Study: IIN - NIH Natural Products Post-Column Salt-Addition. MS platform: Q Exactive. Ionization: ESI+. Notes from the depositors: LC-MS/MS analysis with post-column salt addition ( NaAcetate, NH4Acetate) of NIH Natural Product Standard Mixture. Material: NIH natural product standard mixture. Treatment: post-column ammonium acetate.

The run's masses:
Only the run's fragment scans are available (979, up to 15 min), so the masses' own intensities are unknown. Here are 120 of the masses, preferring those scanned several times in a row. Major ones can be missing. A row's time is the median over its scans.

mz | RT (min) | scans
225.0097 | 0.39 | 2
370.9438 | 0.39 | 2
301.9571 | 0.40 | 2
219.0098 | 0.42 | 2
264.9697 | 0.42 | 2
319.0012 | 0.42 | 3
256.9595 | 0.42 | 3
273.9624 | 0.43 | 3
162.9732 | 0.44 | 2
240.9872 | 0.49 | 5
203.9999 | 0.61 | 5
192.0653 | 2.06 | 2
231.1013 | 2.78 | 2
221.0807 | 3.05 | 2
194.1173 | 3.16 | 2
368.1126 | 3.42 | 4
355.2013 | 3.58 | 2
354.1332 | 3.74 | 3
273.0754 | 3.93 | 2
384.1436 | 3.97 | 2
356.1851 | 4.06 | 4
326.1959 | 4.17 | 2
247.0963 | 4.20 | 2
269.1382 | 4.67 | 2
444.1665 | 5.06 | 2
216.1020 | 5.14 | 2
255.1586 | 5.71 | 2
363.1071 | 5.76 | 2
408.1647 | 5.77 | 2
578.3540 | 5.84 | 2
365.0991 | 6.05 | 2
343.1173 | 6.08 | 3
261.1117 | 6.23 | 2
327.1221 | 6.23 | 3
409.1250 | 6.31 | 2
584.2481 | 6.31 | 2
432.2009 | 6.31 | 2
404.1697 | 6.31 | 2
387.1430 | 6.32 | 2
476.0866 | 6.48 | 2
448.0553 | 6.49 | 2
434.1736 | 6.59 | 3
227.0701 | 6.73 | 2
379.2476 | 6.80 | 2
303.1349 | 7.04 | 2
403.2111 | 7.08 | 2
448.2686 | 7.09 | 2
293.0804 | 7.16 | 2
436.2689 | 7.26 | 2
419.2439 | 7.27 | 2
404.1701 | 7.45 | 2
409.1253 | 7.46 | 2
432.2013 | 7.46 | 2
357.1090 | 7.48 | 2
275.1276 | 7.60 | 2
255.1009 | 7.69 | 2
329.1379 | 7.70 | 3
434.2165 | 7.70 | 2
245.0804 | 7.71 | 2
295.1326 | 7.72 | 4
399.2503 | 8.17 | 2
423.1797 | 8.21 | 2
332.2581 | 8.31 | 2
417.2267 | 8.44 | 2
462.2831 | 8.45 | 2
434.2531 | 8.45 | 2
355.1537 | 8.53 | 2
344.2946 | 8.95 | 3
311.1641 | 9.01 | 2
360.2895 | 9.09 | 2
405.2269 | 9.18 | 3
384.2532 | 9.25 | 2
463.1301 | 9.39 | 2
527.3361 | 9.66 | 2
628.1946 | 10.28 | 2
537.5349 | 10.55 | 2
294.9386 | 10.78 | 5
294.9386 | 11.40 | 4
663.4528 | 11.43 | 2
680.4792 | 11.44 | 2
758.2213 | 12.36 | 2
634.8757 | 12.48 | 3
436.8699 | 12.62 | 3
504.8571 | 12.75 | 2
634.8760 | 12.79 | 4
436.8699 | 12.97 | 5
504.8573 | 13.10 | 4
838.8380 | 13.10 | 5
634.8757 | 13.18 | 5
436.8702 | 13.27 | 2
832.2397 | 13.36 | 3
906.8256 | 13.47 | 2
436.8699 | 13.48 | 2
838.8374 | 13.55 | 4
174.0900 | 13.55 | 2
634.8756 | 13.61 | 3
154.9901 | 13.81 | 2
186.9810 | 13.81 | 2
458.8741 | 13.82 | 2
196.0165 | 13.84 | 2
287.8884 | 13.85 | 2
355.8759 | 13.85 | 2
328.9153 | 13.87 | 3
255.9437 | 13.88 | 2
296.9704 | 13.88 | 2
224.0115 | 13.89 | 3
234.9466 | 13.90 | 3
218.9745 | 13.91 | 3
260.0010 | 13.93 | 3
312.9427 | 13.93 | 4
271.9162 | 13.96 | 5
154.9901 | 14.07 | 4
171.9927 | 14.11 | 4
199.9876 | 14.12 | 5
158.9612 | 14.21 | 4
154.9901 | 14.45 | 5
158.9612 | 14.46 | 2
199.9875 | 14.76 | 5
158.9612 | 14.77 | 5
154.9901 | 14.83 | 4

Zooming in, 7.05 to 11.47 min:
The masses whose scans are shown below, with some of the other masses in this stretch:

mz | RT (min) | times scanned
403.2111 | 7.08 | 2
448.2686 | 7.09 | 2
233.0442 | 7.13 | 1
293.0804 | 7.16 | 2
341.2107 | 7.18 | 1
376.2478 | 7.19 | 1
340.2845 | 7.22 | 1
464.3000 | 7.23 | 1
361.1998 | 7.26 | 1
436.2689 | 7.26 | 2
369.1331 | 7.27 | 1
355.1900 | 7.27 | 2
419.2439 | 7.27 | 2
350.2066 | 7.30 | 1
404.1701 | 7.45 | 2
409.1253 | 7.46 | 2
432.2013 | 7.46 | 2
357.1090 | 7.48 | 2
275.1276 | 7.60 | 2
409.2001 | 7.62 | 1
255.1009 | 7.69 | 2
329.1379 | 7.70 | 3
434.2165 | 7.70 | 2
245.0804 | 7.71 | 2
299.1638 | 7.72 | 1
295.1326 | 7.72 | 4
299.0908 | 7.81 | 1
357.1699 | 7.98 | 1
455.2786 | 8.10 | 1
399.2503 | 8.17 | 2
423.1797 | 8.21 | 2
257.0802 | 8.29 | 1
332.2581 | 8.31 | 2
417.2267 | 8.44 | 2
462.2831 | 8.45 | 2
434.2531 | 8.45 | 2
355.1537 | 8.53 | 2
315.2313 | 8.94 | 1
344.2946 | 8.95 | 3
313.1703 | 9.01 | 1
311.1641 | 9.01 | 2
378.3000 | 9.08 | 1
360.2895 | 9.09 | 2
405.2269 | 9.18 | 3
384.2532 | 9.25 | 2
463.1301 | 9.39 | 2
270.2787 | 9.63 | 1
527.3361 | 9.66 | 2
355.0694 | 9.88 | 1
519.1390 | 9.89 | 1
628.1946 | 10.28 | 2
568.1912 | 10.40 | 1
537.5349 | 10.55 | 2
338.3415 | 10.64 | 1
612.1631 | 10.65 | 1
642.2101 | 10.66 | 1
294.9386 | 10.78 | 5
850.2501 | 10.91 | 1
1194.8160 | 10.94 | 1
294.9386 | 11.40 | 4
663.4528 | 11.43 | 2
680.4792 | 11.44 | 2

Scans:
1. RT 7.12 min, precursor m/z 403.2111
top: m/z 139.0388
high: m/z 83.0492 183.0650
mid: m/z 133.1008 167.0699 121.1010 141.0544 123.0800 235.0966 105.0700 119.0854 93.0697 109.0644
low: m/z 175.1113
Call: The ion is C23H31O6+. (p = 1.00). Class: Pyrans.
Fragment ions: 83.0492 C5H7O+; 93.0697 C7H9+; 105.0700 C8H9+; 109.0644 C7H9O+; 119.0854 C9H11+; 121.1010 C9H13+; 123.0800 C8H11O+; 133.1008 C10H13+; 139.0388 C7H7O3+; 141.0544 C7H9O3+; 167.0699 C9H11O3+; 175.1113 C12H15O+; 183.0650 C9H11O4+; 235.0966 C13H15O4+ loss of C10H16O2

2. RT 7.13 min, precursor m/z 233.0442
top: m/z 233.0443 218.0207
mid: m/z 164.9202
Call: Likely formula C12H8O5 ([M+H]+, ion C12H9O5+). (p = 0.92).
Possible structures for C12H8O5 [M+H]+ (probability): 8-Hydroxybergapten, COc1c2ccoc2c(O)c2oc(=O)ccc12 0.40; 3-hydroxy-9-methoxyfuro[3,2-g]chromen-7-one, COc1c2oc(=O)ccc2cc2c(O)coc12 0.10; 5-Hydroxyxanthotoxin, COc1c2occc2c(O)c2ccc(=O)oc12 0.10; not listed 0.40
Fragment ions: 218.0207 C11H6O5+•; 233.0443 precursor

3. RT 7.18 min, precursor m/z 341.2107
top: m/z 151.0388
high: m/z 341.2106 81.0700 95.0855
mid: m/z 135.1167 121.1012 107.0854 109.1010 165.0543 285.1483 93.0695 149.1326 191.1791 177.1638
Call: 4-hydroxy-3-[(2E,6E)-4-hydroxy-3,7,11-trimethyldodeca-2,6,10-trienyl]benzoic acid, C22H30O4, [M+H-H2O]+, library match (level 2). SMILES CC(C)=CCCC(C)=CCC(O)C(C)=CCc1cc(C(=O)O)ccc1O.
Fragment ions: 81.0700 C6H9+; 93.0695 C7H9+; 95.0855 C7H11+; 107.0854 C8H11+; 109.1010 C8H13+; 121.1012 C9H13+; 135.1167 C10H15+; 149.1326 C11H17+ loss of C11H12O3; 151.0388 C8H7O3+ loss of C14H22; 165.0543 C9H9O3+ loss of C13H20; 177.1638 C13H21+ loss of C9H8O3; 191.1791 C14H23+ loss of C8H6O3; 285.1483 C18H21O3+ loss of C4H8; 341.2106 precursor

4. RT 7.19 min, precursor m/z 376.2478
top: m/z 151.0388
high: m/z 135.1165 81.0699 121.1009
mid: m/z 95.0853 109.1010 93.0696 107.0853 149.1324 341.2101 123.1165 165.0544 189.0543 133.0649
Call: Comes out with scan 3, and the two masses fit one molecule, C22H30O4, as [M+H-H2O]+ there and [M+NH4]+ here. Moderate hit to 4-hydroxy-3-[(2E,6E)-4-hydroxy-3,7,11-trimethyldodeca-2,6,10-trienyl]benzoic acid, CC(C)=CCCC(C)=CCC(O)C(C)=CCc1cc(C(=O)O)ccc1O; C22H30O4 as [M+NH4]+. The formula is firmer than the structure.
Fragment ions: 81.0699 C6H9+; 93.0696 C7H9+; 95.0853 C7H11+; 107.0853 C8H11+; 109.1010 C8H13+; 121.1009 C9H13+; 123.1165 C9H15+; 133.0649 C9H9O+; 135.1165 C10H15+; 149.1324 C11H17+; 151.0388 C8H7O3+; 165.0544 C9H9O3+; 189.0543 C11H9O3+ loss of C11H25NO

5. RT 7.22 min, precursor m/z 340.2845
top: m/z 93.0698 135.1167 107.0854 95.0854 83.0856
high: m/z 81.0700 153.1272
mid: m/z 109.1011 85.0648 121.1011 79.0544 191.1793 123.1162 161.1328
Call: Likely formula C20H34O3 ([M+NH4]+, ion C20H38NO3+). (p = 0.93).
Fragment ions: 79.0544 C6H7+; 81.0700 C6H9+; 83.0856 C6H11+; 85.0648 C5H9O+; 93.0698 C7H9+; 95.0854 C7H11+; 107.0854 C8H11+; 109.1011 C8H13+; 121.1011 C9H13+; 123.1162 C9H15+; 135.1167 C10H15+; 153.1272 C10H17O+ loss of C10H21NO2; 161.1328 C12H17+; 191.1793 C14H23+ loss of C6H15NO3

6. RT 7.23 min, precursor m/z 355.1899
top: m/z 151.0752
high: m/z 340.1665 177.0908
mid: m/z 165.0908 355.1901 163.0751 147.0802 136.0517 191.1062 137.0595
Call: The ion is C22H27O4+. (p = 0.99).
Fragment ions: 137.0595 C8H9O2+; 147.0802 C10H11O+; 151.0752 C9H11O2+; 163.0751 C10H11O2+ loss of C12H16O2; 165.0908 C10H13O2+ loss of C12H14O2; 177.0908 C11H13O2+ loss of C11H14O2; 191.1062 C12H15O2+ loss of C10H12O2; 340.1665 C21H24O4+•; 355.1901 precursor

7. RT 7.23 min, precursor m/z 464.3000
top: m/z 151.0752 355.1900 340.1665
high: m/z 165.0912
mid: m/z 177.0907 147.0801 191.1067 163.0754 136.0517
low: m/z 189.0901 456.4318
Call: Level 3: related to the [M+NH4]+ ion of 4-[(2R,3R)-3-[(3,4-dimethoxyphenyl)methyl]-4-methoxy-2-(methoxymethyl)butyl]-1,2-dimethoxybenzene, COCC(Cc1ccc(OC)c(OC)c1)C(COC)Cc1ccc(OC)c(OC)c1, with +C2H4 (+28.0313 Da). Formula C26H38O6, [M+NH4]+. The scaffold is a hypothesis.
Fragment ions: 147.0801 C10H11O+; 151.0752 C9H11O2+; 163.0754 C10H11O2+; 165.0912 C10H13O2+; 177.0907 C11H13O2+; 189.0901 C12H13O2+; 191.1067 C12H15O2+

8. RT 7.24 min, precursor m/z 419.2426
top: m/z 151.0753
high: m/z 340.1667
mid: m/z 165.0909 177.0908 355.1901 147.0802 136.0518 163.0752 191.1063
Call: Neutral formula C24H34O6 ([M+H]+); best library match 4-[(2R,3R)-3-[(3,4-dimethoxyphenyl)methyl]-4-methoxy-2-(methoxymethyl)butyl]-1,2-dimethoxybenzene, SMILES COCC(Cc1ccc(OC)c(OC)c1)C(COC)Cc1ccc(OC)c(OC)c1. Class: Lignans, neolignans and related compounds > Dibenzylbutane lignans.
Fragment ions: 147.0802 C10H11O+; 151.0753 C9H11O2+; 163.0752 C10H11O2+; 165.0909 C10H13O2+; 177.0908 C11H13O2+; 191.1063 C12H15O2+; 340.1667 C21H24O4+•; 355.1901 C22H27O4+

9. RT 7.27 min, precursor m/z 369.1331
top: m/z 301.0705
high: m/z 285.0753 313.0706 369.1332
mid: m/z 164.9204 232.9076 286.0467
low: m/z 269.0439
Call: Formula C21H20O6, ion [M+H]+. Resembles 5,7-Dihydroxy-3-[3-hydroxy-4-methoxy-5-(3-methylbut-2-enyl)phenyl]chromen-4-one (COc1c(O)cc(-c2coc3cc(O)cc(O)c3c2=O)cc1CC=C(C)C) but not peak for peak; possibly an isomer. Could also be COc1c(O)cc(-c2coc3cc(O)cc(O)c3c2=O)cc1C=CC(C)C.
Fragment ions: 269.0439 C15H9O5+ loss of C6H12O; 285.0753 C16H13O5+ loss of C5H8O; 301.0705 C16H13O6+ loss of C5H8; 313.0706 C17H13O6+ loss of C4H8; 369.1332 precursor

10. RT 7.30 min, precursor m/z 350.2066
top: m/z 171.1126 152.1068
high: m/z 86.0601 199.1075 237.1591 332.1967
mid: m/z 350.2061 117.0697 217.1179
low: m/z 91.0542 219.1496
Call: The ion is C18H28N3O4+. (p = 1.00). Class: Carboxylic acids and derivatives.
Fragment ions: 86.0601 C4H8NO+; 91.0542 C7H7+; 117.0697 C9H9+; 152.1068 C9H14NO+ loss of C9H14N2O3; 171.1126 C8H15N2O2+ loss of C10H13NO2; 199.1075 C9H15N2O3+ loss of C9H13NO; 217.1179 C9H17N2O4+ loss of C9H11N; 219.1496 C13H19N2O+ loss of C5H9NO3; 237.1591 C13H21N2O2+ loss of C5H7NO2; 332.1967 C18H26N3O3+ loss of H2O; 350.2061 precursor

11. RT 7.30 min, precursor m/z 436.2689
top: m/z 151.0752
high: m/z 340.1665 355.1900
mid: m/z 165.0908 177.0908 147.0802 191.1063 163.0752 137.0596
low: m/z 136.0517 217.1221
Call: Comes out with scan 8, and together they fit one molecule, C24H34O6, as [M+H]+ there and [M+NH4]+ here. C24H34O6, seen as [M+NH4]+. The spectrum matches 4-[(2R,3R)-3-[(3,4-dimethoxyphenyl)methyl]-4-methoxy-2-(methoxymethyl)butyl]-1,2-dimethoxybenzene, COc1ccc(CC(COC)C(COC)Cc2ccc(OC)c(OC)c2)cc1OC (MSI level 2). Class: Lignans, neolignans and related compounds > Dibenzylbutane lignans.
Fragment ions: 137.0596 C8H9O2+; 147.0802 C10H11O+; 151.0752 C9H11O2+; 163.0752 C10H11O2+; 165.0908 C10H13O2+; 177.0908 C11H13O2+; 191.1063 C12H15O2+; 217.1221 C14H17O2+; 340.1665 C21H24O4+•; 355.1900 C22H27O4+

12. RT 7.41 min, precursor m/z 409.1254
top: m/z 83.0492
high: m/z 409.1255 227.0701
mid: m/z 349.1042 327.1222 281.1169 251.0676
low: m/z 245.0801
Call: Likely formula C21H22O7 ([M+Na]+, ion C21H22NaO7+). (p = 0.99). Class: Coumarins and derivatives.
Possible structures for C21H22O7 [M+Na]+ (probability): CC=C(C)C(=O)OC1C(OC(C)=O)c2c(ccc3ccc(=O)oc23)OC1(C)C 0.27; Samidin, CC(=O)OC1c2c(ccc3ccc(=O)oc23)OC(C)(C)C1OC(=O)C=C(C)C 0.22; CC=C(C)C(=O)OC1C(=O)Oc2c(ccc3c2C=CC(C)(C)O3)C1OC(C)=O 0.05; Isosamidin, CC(=O)OC1C(OC(=O)C=C(C)C)c2c(ccc3ccc(=O)oc23)OC1(C)C 0.04; not listed 0.42
Fragment ions: 83.0492 C5H7O+; 227.0701 C14H11O3+ loss of C7H11NaO4; 245.0801 C14H13O4+ loss of C7H9NaO3; 251.0676 C14H12NaO3+ loss of C7H10O4; 281.1169 C18H17O3+ loss of C3H5NaO4; 327.1222 C19H19O5+ loss of C2H3NaO2; 349.1042 C19H18NaO5+ loss of C2H4O2; 409.1255 precursor

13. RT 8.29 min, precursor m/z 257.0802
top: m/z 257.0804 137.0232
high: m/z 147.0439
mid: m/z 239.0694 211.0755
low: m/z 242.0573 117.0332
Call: Putatively isoliquiritigenin (C15H12O4, [M+H]+): O=C(C=Cc1ccc(O)cc1)c1ccc(O)cc1O Could also be Liquiritigenin (O=C1CC(c2ccc(O)cc2)Oc2cc(O)ccc21). Compound class: Phenylpropanoids and polyketides / Linear 1,3-diarylpropanoids.
Fragment ions: 117.0332 C8H5O+ loss of C7H8O3; 137.0232 C7H5O3+ loss of C8H8O; 147.0439 C9H7O2+ loss of C6H6O2; 211.0755 C14H11O2+ loss of CH2O2; 239.0694 C15H11O3+ loss of H2O; 257.0804 precursor

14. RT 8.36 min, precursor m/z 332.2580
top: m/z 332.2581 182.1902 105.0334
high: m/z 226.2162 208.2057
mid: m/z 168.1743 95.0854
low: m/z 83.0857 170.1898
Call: The ion is C21H34NO2+. (p = 0.99).
Fragment ions: 83.0857 C6H11+; 95.0854 C7H11+; 105.0334 C7H5O+; 168.1743 C11H22N+ loss of C10H12O2; 170.1898 C11H24N+ loss of C10H10O2; 182.1902 C12H24N+ loss of C9H10O2; 208.2057 C14H26N+ loss of C7H8O2; 226.2162 C14H28NO+ loss of C7H6O; 332.2581 precursor

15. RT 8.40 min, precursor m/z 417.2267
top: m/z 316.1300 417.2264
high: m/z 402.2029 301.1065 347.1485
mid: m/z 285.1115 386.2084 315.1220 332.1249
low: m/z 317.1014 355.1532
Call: [M+H]+, C24H32O6, COc1cc2c(c(OC)c1OC)-c1c(cc(OC)c(OC)c1OC)CC(C)C(C)C2, schisandrin A [level 2].
Fragment ions: 285.1115 C17H17O4+ loss of C7H16O2; 301.1065 C17H17O5+ loss of C7H16O; 315.1220 C18H19O5+ loss of C6H14O; 316.1300 C18H20O5+•; 317.1014 C17H17O6+ loss of C7H16; 347.1485 C19H23O6+ loss of C5H10; 355.1532 C21H23O5+; 386.2084 C23H30O5+•; 402.2029 C23H30O6+•; 417.2264 precursor

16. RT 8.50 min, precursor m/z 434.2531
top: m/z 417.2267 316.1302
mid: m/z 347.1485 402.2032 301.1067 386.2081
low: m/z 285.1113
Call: Comes out with scan 15, and the two masses fit one molecule, C24H32O6, as [M+H]+ there and [M+NH4]+ here. [M+NH4]+ of schisandrin A (C24H32O6); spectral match. COc1cc2c(c(OC)c1OC)-c1c(cc(OC)c(OC)c1OC)CC(C)C(C)C2. Class: Phenylpropanoids and polyketides > Tannins.
Fragment ions: 316.1302 C18H20O5+•; 347.1485 C19H23O6+ loss of C5H13N; 402.2032 C23H30O6+•; 417.2267 C24H33O6+ loss of NH3

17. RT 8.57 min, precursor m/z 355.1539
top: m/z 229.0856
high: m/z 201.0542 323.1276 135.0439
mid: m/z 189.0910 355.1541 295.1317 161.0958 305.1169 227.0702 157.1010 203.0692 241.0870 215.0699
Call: The ion is C21H23O5+. (p = 0.95).
Fragment ions: 135.0439 C8H7O2+; 157.1010 C12H13+ loss of C9H10O5; 161.0958 C11H13O+ loss of C10H10O4; 189.0910 C12H13O2+ loss of C9H10O3; 201.0542 C12H9O3+ loss of C9H14O2; 203.0692 C12H11O3+ loss of C9H12O2; 215.0699 C13H11O3+ loss of C8H12O2; 227.0702 C14H11O3+ loss of C7H12O2; 229.0856 C14H13O3+ loss of C7H10O2; 295.1317 C19H19O3+ loss of C2H4O2; 305.1169 C20H17O3+; 323.1276 C20H19O4+ loss of CH4O; 355.1541 precursor

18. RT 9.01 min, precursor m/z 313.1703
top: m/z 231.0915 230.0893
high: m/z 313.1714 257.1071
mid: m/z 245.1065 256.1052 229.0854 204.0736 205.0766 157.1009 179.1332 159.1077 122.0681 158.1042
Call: Neutral losses: C4H8 to 257.1071.

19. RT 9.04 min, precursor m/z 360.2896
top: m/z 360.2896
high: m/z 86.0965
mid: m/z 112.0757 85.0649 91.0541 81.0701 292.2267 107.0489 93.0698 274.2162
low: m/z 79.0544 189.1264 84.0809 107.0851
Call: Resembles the [M+H-H2O]+ spectrum of FA 20:3;O2 amide of piperidine (m/z 388.3210); the precursor differs by -C2H4. Ion formula C23H38NO2+. The scaffold is a hypothesis.
Fragment ions: 79.0544 C6H7+; 81.0701 C6H9+; 84.0809 C5H10N+; 85.0649 C5H9O+; 86.0965 C5H12N+; 91.0541 C7H7+; 93.0698 C7H9+; 107.0489 C7H7O+; 107.0851 C8H11+; 112.0757 C6H10NO+; 360.2896 precursor

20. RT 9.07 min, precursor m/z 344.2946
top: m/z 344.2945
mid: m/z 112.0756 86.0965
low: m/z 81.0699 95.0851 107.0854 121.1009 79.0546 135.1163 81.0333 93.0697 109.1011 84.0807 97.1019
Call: The ion is C23H38NO+. (p = 1.00). Class: Piperidines.
Fragment ions: 79.0546 C6H7+; 81.0333 C5H5O+; 81.0699 C6H9+; 84.0807 C5H10N+; 86.0965 C5H12N+; 93.0697 C7H9+; 95.0851 C7H11+; 97.1019 C7H13+; 107.0854 C8H11+; 109.1011 C8H13+; 112.0756 C6H10NO+; 121.1009 C9H13+; 135.1163 C10H15+; 344.2945 precursor

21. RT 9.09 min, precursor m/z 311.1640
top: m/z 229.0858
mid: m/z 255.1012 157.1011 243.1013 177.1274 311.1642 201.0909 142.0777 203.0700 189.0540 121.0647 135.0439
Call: Putatively 4-ethenyl-4,10-dimethyl-2-(2-methylprop-1-enyl)-2,3-dihydropyrano[3,2-c]chromen-5-one (C20H22O3, [M+H]+): CC1(C=C)CC(C=C(C)C)Oc2c1c(=O)oc1cccc(C)c21 A positional isomer or stereoisomer could give the same spectrum. Belongs to Phenylpropanoids and polyketides / Coumarins and derivatives.
Fragment ions: 121.0647 C8H9O+ loss of C12H14O2; 135.0439 C8H7O2+ loss of C12H16O; 157.1011 C12H13+ loss of C8H10O3; 177.1274 C12H17O+ loss of C8H6O2; 189.0540 C11H9O3+ loss of C9H14; 201.0909 C13H13O2+ loss of C7H10O; 203.0700 C12H11O3+ loss of C8H12; 229.0858 C14H13O3+ loss of C6H10; 243.1013 C15H15O3+ loss of C5H8; 255.1012 C16H15O3+ loss of C4H8; 311.1642 precursor

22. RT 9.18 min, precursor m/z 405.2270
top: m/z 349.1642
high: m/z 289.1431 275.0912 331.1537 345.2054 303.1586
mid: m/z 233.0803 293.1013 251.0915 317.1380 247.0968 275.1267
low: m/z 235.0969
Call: Neutral formula C23H32O6 ([M+H]+); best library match 3-[5-hydroxy-7-methoxy-2,3-dimethyl-6-(3-methylbut-2-enyl)-4-oxo-2,3-dihydrochromen-8-yl]hexanoic acid, SMILES CCCC(CC(=O)O)c1c(OC)c(CC=C(C)C)c(O)c2c1OC(C)C(C)C2=O.
Fragment ions: 233.0803 C13H13O4+ loss of C10H20O2; 235.0969 C13H15O4+ loss of C10H18O2; 247.0968 C14H15O4+ loss of C9H18O2; 251.0915 C13H15O5+ loss of C10H18O; 275.0912 C15H15O5+ loss of C8H18O; 289.1431 C17H21O4+ loss of C6H12O2; 293.1013 C15H17O6+ loss of C8H16; 303.1586 C18H23O4+ loss of C5H10O2; 331.1537 C19H23O5+ loss of C4H10O; 345.2054 C21H29O4+ loss of C2H4O2; 349.1642 C19H25O6+ loss of C4H8

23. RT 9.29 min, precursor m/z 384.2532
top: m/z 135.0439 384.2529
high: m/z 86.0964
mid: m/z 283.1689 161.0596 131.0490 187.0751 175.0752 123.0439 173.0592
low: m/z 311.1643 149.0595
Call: C24H33NO3, seen as [M+H]+. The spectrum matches guineensine, CC(C)CNC(=O)C=CC=CCCCCCCC=Cc1ccc2c(c1)OCO2 (MSI level 2). The spectrum does not place double bonds or branches.
Fragment ions: 86.0964 C5H12N+; 123.0439 C7H7O2+; 131.0490 C9H7O+; 135.0439 C8H7O2+; 149.0595 C9H9O2+; 161.0596 C10H9O2+; 173.0592 C11H9O2+; 175.0752 C11H11O2+; 187.0751 C12H11O2+ loss of C12H23NO; 283.1689 C19H23O2+ loss of C5H11NO; 311.1643 C20H23O3+ loss of C4H11N; 384.2529 precursor

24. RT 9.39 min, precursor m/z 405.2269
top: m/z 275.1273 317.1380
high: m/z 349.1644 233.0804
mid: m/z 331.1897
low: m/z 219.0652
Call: Likely formula C23H32O6 ([M+H]+, ion C23H33O6+). (p = 0.99). Class: Benzopyrans.
Possible structures for C23H32O6 [M+H]+ (probability): CCCC(CC(=O)OC)c1c(O)c(CC=C(C)C)c(O)c2c1OC(C)C(C)C2=O 0.18; CCCC(CC(=O)OC)c1c2c(c(O)c3c1OC(C)C(C)C3=O)CCC(C)(C)O2 0.08; not listed 0.74
Fragment ions: 219.0652 C12H11O4+ loss of C11H22O2; 233.0804 C13H13O4+ loss of C10H20O2; 275.1273 C16H19O4+ loss of C7H14O2; 317.1380 C18H21O5+ loss of C5H12O; 331.1897 C20H27O4+ loss of C3H6O2; 349.1644 C19H25O6+ loss of C4H8

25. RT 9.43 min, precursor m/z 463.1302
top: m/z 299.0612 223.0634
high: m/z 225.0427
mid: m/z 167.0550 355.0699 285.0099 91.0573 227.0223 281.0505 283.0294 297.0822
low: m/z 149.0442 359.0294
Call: Reads as siloxane background ion. (p = 0.92)

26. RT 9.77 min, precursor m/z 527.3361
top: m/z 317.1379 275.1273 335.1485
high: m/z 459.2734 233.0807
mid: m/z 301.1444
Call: The ion is C32H47O6+. (p = 0.99).
Fragment ions: 233.0807 C13H13O4+; 275.1273 C16H19O4+; 317.1379 C18H21O5+; 335.1485 C18H23O6+ loss of C14H24; 459.2734 C27H39O6+ loss of C5H8

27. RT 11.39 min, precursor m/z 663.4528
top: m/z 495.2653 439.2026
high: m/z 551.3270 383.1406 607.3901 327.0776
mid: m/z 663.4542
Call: Level 2: Tris(2,4-di-tert-butylphenyl)phosphate | C42H63O4P | [M+H]+ | CC(C)(C)c1ccc(OP(=O)(Oc2ccc(C(C)(C)C)cc2C(C)(C)C)Oc2ccc(C(C)(C)C)cc2C(C)(C)C)c(C(C)(C)C)c1.
Fragment ions: 383.1406 C22H24O4P+; 439.2026 C26H32O4P+; 495.2653 C30H40O4P+ loss of C12H24; 551.3270 C34H48O4P+ loss of C8H16; 607.3901 C38H56O4P+ loss of C4H8; 663.4542 precursor

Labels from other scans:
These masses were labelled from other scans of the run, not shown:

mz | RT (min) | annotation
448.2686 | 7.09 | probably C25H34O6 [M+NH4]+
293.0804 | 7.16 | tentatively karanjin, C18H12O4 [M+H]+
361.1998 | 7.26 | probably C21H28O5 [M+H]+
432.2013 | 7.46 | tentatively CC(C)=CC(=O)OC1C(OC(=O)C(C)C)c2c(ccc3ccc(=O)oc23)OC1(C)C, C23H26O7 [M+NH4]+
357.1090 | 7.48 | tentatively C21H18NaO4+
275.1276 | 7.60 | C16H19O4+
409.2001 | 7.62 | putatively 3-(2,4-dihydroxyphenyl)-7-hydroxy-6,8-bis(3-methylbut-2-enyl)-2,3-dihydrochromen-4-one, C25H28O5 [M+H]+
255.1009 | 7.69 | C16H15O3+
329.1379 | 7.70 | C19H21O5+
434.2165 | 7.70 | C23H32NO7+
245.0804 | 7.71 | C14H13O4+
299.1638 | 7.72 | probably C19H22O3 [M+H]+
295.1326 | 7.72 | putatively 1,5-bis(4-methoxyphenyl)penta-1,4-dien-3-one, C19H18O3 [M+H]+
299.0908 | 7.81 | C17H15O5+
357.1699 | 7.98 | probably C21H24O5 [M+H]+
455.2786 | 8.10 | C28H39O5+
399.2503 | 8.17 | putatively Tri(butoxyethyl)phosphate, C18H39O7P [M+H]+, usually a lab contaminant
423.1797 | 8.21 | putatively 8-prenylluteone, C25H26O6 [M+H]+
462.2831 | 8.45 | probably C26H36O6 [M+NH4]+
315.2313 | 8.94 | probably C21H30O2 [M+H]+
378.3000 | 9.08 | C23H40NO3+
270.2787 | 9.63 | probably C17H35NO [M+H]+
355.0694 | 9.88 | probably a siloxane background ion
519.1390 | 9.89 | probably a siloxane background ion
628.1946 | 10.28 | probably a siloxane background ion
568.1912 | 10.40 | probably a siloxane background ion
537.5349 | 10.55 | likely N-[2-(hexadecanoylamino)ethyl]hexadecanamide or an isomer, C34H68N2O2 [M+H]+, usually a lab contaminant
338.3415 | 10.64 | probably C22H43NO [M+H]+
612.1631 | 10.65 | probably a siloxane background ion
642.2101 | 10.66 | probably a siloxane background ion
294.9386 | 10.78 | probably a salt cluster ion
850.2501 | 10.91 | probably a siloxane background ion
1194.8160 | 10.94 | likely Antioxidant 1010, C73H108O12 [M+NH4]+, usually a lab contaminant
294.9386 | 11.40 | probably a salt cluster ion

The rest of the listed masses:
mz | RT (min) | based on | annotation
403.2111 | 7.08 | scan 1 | C23H31O6+
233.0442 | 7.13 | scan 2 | probably C12H8O5 [M+H]+
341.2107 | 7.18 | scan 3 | putatively 4-hydroxy-3-[(2E,6E)-4-hydroxy-3,7,11-trimethyldodeca-2,6,10-trienyl]benzoic acid, C22H30O4 [M+H-H2O]+
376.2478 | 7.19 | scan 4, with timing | probably [M+NH4]+ of the molecule that gives 341.2107 (C22H30O4)
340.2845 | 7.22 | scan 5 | probably C20H34O3 [M+NH4]+
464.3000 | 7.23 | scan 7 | probably C26H38O6 [M+NH4]+
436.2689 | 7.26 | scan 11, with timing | probably [M+NH4]+ of the molecule that gives 419.2439 (C24H34O6)
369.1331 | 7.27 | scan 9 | tentatively 5,7-Dihydroxy-3-[3-hydroxy-4-methoxy-5-(3-methylbut-2-enyl)phenyl]chromen-4-one or an isomer, C21H20O6 [M+H]+
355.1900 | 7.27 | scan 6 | C22H27O4+
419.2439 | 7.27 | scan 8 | putatively 4-[(2R,3R)-3-[(3,4-dimethoxyphenyl)methyl]-4-methoxy-2-(methoxymethyl)butyl]-1,2-dimethoxybenzene, C24H34O6 [M+H]+
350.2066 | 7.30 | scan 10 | C18H28N3O4+
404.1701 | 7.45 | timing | probably [M+NH4]+ of the molecule that gives 409.1253 (C21H22O7)
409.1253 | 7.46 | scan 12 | probably C21H22O7 [M+Na]+
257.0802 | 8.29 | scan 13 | putatively isoliquiritigenin or an isomer, C15H12O4 [M+H]+
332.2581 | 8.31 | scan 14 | C21H34NO2+
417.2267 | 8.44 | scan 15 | putatively schisandrin A, C24H32O6 [M+H]+
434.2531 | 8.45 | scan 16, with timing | probably [M+NH4]+ of the molecule that gives 417.2267 (putatively schisandrin A)
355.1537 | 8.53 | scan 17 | C21H23O5+
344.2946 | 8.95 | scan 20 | C23H38NO+
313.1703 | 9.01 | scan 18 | unknown
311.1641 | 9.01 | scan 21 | putatively 4-ethenyl-4,10-dimethyl-2-(2-methylprop-1-enyl)-2,3-dihydropyrano[3,2-c]chromen-5-one, C20H22O3 [M+H]+
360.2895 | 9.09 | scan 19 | C23H38NO2+
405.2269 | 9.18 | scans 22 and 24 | putatively 3-[5-hydroxy-7-methoxy-2,3-dimethyl-6-(3-methylbut-2-enyl)-4-oxo-2,3-dihydrochromen-8-yl]hexanoic acid, C23H32O6 [M+H]+
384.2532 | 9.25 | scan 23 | putatively guineensine or an isomer, C24H33NO3 [M+H]+
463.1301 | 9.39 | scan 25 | probably a siloxane background ion
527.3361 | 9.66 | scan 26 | C32H47O6+
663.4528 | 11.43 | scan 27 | putatively Tris(2,4-di-tert-butylphenyl)phosphate, C42H63O4P [M+H]+, usually a lab contaminant
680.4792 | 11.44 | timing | probably [M+NH4]+ of the molecule that gives 663.4528 (putatively Tris(2,4-di-tert-butylphenyl)phosphate), usually a lab contaminant

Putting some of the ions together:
- At 7.18 min, 2 masses probably come from one molecule, putatively 4-hydroxy-3-[(2E,6E)-4-hydroxy-3,7,11-trimethyldodeca-2,6,10-trienyl]benzoic acid (C22H30O4): 341.2107 [M+H-H2O]+ and 376.2478 [M+NH4]+.
- At 7.27 min, 2 masses probably come from one molecule, putatively 4-[(2R,3R)-3-[(3,4-dimethoxyphenyl)methyl]-4-methoxy-2-(methoxymethyl)butyl]-1,2-dimethoxybenzene (C24H34O6): 419.2439 [M+H]+ and 436.2689 [M+NH4]+.
- At 7.46 min, 2 masses probably come from one molecule, C21H22O7: 409.1253 [M+Na]+ and 404.1701 [M+NH4]+.
- At 8.44 min, 2 masses probably come from one molecule, putatively schisandrin A (C24H32O6): 417.2267 [M+H]+ and 434.2531 [M+NH4]+.
- At 11.43 min, 2 masses probably come from one molecule, putatively Tris(2,4-di-tert-butylphenyl)phosphate (C42H63O4P), usually a lab contaminant: 663.4528 [M+H]+ and 680.4792 [M+NH4]+.